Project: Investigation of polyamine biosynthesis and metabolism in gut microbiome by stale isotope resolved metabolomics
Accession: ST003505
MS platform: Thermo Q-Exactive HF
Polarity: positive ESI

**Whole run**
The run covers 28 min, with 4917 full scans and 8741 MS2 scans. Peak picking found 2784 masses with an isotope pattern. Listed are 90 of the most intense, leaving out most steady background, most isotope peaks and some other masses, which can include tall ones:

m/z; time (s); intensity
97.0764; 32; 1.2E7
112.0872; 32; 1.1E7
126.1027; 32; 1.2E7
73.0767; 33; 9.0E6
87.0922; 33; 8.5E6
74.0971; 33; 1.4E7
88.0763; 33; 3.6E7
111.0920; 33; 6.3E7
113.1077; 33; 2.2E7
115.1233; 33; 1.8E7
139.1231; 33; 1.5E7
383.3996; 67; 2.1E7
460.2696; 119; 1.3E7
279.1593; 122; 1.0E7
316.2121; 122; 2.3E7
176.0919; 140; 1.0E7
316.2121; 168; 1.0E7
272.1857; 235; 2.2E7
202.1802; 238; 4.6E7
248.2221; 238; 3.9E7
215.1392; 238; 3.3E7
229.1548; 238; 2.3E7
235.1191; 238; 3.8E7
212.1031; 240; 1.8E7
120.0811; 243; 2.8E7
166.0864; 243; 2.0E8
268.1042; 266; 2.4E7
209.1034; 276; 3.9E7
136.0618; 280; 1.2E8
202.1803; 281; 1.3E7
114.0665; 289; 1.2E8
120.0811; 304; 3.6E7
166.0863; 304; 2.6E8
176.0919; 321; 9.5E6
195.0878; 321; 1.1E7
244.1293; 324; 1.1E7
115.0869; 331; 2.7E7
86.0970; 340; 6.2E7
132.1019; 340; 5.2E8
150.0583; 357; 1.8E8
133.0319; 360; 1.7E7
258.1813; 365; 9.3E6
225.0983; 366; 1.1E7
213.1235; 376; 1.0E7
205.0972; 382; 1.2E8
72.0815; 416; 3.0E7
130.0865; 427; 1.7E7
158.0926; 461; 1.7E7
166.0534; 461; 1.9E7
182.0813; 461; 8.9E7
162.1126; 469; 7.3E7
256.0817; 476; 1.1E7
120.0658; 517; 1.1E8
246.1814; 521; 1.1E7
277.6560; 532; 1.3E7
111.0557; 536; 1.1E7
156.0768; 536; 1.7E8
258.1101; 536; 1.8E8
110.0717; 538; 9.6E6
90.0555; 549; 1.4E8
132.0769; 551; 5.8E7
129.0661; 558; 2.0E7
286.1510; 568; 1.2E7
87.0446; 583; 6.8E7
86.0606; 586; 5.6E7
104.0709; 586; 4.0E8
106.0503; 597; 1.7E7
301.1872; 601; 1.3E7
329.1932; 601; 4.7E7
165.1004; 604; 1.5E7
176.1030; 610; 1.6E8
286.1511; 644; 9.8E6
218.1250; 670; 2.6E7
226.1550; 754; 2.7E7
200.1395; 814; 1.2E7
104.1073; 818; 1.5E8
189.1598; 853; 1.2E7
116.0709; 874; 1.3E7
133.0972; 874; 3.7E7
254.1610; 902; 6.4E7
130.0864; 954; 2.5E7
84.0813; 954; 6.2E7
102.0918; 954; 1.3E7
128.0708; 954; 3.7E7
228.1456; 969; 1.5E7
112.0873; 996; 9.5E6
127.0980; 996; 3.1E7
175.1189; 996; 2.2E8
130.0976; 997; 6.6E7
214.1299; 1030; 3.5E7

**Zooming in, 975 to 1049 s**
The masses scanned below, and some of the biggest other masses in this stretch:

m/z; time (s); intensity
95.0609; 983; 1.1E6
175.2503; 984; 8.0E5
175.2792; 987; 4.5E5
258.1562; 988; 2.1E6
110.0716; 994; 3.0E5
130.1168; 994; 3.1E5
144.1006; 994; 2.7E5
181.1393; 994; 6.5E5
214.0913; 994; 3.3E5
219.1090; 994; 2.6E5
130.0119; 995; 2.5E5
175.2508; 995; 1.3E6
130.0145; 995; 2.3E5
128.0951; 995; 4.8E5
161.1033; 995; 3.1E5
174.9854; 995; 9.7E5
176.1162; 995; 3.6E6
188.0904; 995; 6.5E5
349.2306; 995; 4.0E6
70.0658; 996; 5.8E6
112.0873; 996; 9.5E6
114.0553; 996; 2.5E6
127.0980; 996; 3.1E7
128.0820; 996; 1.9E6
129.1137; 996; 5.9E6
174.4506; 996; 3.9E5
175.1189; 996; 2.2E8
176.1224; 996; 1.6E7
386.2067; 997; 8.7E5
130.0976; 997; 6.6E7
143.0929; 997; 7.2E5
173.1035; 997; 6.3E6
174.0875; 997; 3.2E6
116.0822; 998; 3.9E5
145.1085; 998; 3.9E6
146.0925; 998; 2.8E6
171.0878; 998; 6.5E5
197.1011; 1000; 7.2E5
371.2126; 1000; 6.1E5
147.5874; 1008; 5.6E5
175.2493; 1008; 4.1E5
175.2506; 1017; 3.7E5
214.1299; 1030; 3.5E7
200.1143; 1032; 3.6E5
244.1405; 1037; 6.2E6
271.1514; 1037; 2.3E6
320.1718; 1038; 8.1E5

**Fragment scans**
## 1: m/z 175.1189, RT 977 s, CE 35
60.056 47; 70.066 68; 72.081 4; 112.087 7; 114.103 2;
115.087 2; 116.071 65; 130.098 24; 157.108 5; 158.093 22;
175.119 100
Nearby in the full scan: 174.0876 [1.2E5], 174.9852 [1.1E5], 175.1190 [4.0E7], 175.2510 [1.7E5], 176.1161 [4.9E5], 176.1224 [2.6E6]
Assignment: Arginine, C6H14N4O2, [M+H]+, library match (level 2). SMILES N=C(N)NCCCC(N)C(=O)O.
Peak assignments:
  70.066 C4H8N+ (C2H7N3O2 lost)
  72.081 C4H10N+ (C2H5N3O2 lost)
  112.087 C5H10N3+ (CH5NO2 lost)
  114.103 C5H12N3+ (CH3NO2 lost)
  115.087 C5H11N2O+ (CH4N2O lost)
  116.071 C5H10NO2+ (piece *CCCC(N)C(=O)O)
  130.098 C5H12N3O+ (CH3NO lost)
  157.108 C6H13N4O+ (H2O lost)
  158.093 C6H12N3O2+ (NH3 lost)
  175.119 precursor

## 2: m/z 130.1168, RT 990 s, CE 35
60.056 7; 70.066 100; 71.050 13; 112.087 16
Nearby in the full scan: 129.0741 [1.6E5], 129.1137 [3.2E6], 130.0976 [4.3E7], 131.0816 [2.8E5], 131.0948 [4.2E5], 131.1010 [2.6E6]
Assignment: Unknown. The spectrum may be mixed.

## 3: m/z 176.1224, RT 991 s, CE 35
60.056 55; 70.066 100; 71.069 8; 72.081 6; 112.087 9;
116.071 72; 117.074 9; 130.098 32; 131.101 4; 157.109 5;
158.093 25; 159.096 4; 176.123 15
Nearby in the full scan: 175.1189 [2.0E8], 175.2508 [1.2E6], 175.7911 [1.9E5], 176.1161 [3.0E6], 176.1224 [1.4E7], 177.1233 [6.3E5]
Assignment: Tentatively Arginine, NC(N)=NCCCC(N)C(=O)O (C6H14N4O2, [M+H]+). Estimated probability 0.65. Likely class: Carboxylic acids and derivatives. What was isolated is the M+1 isotope of that ion.

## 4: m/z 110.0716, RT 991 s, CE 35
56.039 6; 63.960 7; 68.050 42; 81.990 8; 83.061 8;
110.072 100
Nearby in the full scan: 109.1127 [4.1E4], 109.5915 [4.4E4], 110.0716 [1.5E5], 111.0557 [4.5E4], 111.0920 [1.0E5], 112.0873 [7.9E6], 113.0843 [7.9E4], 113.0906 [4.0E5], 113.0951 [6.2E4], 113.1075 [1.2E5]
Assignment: Best ion formula, uncertain: C5H8N3+. Estimated probability 0.63.
Peak assignments:
  68.050 C4H6N+ (CH2N2 lost)
  83.061 C4H7N2+ (HCN lost)
  110.072 precursor
Chance of each structure for C5H7N3 [M+H]+:
  2-amino-4-methylpyrimidine, Cc1ccnc(N)n1, p=26%
  none of these, p=74%

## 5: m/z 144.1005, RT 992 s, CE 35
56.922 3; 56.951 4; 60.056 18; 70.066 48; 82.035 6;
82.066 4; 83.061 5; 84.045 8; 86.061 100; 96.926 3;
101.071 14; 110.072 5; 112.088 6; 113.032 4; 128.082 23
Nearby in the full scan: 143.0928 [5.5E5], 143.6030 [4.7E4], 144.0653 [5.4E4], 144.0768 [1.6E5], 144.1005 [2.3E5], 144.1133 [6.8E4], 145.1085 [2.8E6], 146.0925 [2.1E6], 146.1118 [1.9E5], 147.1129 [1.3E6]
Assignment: By mass alone: 128.082 C5H10N3O+, 112.088 C5H10N3+, 101.071 C4H9N2O+, 86.061 C4H8NO+, 84.045 C4H6NO+, 83.061 C4H7N2+, 70.066 C4H8N+. The spectrum may be mixed.

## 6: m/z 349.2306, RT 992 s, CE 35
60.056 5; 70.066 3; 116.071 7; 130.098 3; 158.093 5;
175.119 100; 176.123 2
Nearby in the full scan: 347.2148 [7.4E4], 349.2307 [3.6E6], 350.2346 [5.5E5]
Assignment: This mass peaks at the same time as that of scan 1, and the two masses fit one molecule, C6H14N4O2, as [M+H]+ there and [2M+H]+ here. So this ion is probably C12H29N8O4+.
Peak assignments:
  116.071 C5H10NO2+
  158.093 C6H12N3O2+ (C6H17N5O2 lost)
  175.119 C6H15N4O2+ (C6H14N4O2 lost)

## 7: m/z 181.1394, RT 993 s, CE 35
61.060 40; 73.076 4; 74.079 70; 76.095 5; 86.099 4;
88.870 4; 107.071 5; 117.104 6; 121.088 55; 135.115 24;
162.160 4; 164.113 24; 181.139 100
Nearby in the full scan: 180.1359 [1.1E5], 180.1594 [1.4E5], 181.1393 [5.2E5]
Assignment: Mass differences fit NH3 to 164.113.

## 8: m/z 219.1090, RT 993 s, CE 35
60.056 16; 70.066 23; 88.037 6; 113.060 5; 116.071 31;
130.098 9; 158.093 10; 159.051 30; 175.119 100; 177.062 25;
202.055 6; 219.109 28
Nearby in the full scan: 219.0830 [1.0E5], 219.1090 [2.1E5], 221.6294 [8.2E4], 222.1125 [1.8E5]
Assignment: C7H15N4O4+; most likely C7H14N4O4 as [M+H]+. No structure assigned. Estimated probability 0.97.
Peak assignments:
  70.066 C4H8N+ (C3H7N3O4 lost)
  116.071 C5H10NO2+ (C2H5N3O2 lost)
  130.098 C5H12N3O+ (C2H3NO3 lost)
  158.093 C6H12N3O2+ (CH3NO2 lost)
  175.119 C6H15N4O2+ (CO2 lost)
  177.062 C4H9N4O4+ (C3H6 lost)
  219.109 precursor
Chance of each structure for C7H14N4O4 [M+H]+:
  2-(carboxyamino)-5-(diaminomethylideneamino)pentanoic acid, NC(N)=NCCCC(NC(=O)O)C(=O)O (in silico), p=9%
  N=C(NCCCC(N)C(=O)O)NC(=O)O (in silico), p=7%
  N=C(N)N(CCCC(N)C(=O)O)C(=O)O (in silico), p=3%
  none of these, p=81%

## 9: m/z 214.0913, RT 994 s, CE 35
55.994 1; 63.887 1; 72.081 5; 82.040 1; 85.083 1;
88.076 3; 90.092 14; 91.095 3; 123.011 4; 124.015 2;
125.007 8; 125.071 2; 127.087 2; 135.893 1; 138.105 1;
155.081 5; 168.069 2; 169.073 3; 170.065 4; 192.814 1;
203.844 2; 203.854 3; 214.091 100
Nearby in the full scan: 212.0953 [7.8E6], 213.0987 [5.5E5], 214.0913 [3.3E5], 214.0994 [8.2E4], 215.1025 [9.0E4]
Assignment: Best ion formula, uncertain: C7H18NO4S+. What was isolated is the M+2 isotope of that ion.

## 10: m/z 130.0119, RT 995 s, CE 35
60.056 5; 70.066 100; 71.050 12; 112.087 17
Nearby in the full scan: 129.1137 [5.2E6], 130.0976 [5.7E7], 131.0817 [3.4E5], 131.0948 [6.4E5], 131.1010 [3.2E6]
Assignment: No annotation. The spectrum may be mixed.

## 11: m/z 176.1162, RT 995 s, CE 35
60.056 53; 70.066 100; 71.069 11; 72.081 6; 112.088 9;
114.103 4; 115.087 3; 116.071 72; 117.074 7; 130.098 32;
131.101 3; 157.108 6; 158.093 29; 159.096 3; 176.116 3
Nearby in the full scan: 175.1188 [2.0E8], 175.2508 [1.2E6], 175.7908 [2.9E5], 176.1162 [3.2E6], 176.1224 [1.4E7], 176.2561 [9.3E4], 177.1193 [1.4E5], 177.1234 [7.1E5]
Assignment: By mass alone: 130.098 C5H12N3O+, 116.071 C5H10NO2+, 112.088 C5H10N3+, 72.081 C4H10N+, 70.066 C4H8N+. The spectrum may be mixed.

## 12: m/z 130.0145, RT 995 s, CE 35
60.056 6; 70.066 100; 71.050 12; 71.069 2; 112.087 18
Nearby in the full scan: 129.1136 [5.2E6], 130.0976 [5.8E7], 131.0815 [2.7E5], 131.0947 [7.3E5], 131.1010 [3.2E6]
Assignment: Unknown. The spectrum may be mixed.

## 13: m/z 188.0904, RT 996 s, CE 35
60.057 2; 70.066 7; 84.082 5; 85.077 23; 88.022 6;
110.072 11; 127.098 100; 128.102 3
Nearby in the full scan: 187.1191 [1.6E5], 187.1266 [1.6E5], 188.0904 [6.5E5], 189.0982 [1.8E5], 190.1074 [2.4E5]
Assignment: By mass alone: 127.098 C5H11N4+, 110.072 C5H8N3+, 85.077 C4H9N2+.

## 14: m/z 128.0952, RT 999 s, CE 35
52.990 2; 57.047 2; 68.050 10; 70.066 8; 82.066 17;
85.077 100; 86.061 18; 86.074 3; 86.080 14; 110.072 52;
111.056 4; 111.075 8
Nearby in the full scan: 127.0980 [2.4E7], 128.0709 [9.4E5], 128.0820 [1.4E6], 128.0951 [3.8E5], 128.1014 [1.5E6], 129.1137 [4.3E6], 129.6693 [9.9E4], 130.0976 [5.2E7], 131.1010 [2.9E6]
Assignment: By mass alone: 86.061 C4H8NO+, 85.077 C4H9N2+, 82.066 C5H8N+, 70.066 C4H8N+, 68.050 C4H6N+. The spectrum may be mixed.

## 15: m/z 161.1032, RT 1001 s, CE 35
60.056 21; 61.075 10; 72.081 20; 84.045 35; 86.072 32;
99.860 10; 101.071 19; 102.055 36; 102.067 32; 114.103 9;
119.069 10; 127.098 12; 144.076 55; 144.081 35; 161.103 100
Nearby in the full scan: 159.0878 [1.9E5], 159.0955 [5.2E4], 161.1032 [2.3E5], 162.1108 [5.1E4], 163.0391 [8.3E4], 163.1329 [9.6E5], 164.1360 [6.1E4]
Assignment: Mass differences fit C2H5NO2 to 86.072. By mass alone: 127.098 C5H11N4+, 114.103 C5H12N3+, 102.067 C3H8N3O+, 102.055 C4H8NO2+, 101.071 C4H9N2O+, 86.072 C3H8N3+, 84.045 C4H6NO+.

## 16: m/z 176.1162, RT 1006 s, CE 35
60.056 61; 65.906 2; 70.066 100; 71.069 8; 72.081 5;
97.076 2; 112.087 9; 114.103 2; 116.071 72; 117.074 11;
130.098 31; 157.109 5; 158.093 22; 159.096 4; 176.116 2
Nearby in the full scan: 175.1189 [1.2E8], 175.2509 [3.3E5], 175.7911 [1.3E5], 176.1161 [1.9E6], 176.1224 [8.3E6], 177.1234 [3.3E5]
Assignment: By mass alone: 130.098 C5H12N3O+, 116.071 C5H10NO2+, 112.087 C5H10N3+, 72.081 C4H10N+, 70.066 C4H8N+. The spectrum may be mixed.

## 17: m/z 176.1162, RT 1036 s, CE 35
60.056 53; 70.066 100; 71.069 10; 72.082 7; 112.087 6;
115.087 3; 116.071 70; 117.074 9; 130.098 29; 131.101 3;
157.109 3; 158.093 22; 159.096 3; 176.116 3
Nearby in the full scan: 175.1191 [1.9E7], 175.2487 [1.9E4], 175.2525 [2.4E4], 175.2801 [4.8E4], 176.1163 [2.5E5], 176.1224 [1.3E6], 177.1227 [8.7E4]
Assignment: By mass alone: 130.098 C5H12N3O+, 116.071 C5H10NO2+, 112.087 C5H10N3+, 72.082 C4H10N+, 70.066 C4H8N+. The spectrum may be mixed.

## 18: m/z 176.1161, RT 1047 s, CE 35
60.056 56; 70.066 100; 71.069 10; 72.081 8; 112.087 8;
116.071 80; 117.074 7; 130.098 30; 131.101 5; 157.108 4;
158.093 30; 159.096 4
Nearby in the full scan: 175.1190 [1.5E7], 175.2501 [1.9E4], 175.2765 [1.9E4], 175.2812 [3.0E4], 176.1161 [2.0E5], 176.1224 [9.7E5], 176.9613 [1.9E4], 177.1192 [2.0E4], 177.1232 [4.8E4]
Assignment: By mass alone: 130.098 C5H12N3O+, 116.071 C5H10NO2+, 112.087 C5H10N3+, 72.081 C4H10N+, 70.066 C4H8N+. The spectrum may be mixed.

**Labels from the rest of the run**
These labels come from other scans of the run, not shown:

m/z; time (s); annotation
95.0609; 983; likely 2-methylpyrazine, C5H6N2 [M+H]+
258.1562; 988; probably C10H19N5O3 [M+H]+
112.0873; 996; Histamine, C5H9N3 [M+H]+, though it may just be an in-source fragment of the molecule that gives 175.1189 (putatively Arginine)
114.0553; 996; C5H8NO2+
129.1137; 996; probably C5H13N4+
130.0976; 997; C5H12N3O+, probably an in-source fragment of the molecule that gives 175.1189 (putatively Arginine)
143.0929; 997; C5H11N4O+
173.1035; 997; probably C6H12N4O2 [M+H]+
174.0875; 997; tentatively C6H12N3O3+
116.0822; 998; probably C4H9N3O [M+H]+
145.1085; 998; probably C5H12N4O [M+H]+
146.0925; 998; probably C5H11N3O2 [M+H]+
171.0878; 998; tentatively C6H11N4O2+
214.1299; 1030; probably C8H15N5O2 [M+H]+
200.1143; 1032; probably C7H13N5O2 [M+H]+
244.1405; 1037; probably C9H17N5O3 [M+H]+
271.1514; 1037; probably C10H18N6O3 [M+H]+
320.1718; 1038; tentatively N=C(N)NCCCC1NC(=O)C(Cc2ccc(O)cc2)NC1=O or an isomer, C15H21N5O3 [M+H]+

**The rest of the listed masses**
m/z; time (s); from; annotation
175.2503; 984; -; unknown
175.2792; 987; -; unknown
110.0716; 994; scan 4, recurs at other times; tentatively C5H8N3+ (perhaps background, or a peak's tail)
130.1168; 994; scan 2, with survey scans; probably an isotope peak of 129.1137
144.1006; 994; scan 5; unknown
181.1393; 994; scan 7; unknown
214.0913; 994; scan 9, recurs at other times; perhaps an isotope peak of C7H18NO4S+ (perhaps background, or a peak's tail)
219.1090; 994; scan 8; probably C7H14N4O4 [M+H]+
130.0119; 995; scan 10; unknown
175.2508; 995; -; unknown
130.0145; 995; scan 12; unknown
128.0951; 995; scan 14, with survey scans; probably an isotope peak of 127.0980
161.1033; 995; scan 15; unknown
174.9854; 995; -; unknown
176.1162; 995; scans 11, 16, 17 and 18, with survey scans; probably an isotope peak of 175.1189
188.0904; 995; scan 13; unknown
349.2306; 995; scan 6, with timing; probably [2M+H]+ of the molecule that gives 175.1189 (putatively Arginine)
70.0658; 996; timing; probably an in-source fragment of the molecule that gives 175.1189 (putatively Arginine)
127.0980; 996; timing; probably [M+H-H2O]+ of the molecule that gives 145.1085 (C5H12N4O)
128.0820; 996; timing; probably [M+H-NH3]+ of the molecule that gives 145.1085 (C5H12N4O)
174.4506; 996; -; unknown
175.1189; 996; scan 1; putatively Arginine, C6H14N4O2 [M+H]+
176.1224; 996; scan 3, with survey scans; probably an isotope peak of 175.1189
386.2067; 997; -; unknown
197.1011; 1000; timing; probably [M+Na]+ of the molecule that gives 175.1189 (putatively Arginine)
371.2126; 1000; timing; probably [2M+Na]+ of the molecule that gives 175.1189 (putatively Arginine)
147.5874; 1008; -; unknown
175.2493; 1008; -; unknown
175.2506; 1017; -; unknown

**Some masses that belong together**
- At 996 s, 6 masses probably come from one molecule, putatively Arginine (C6H14N4O2): 175.1189 [M+H]+, 197.1011 [M+Na]+, 349.2306 [2M+H]+, 371.2126 [2M+Na]+, 70.0658 fragment and 130.0976 fragment.
- At 998 s, 3 masses probably come from one molecule, C5H12N4O: 145.1085 [M+H]+, 127.0980 [M+H-H2O]+ and 128.0820 [M+H-NH3]+.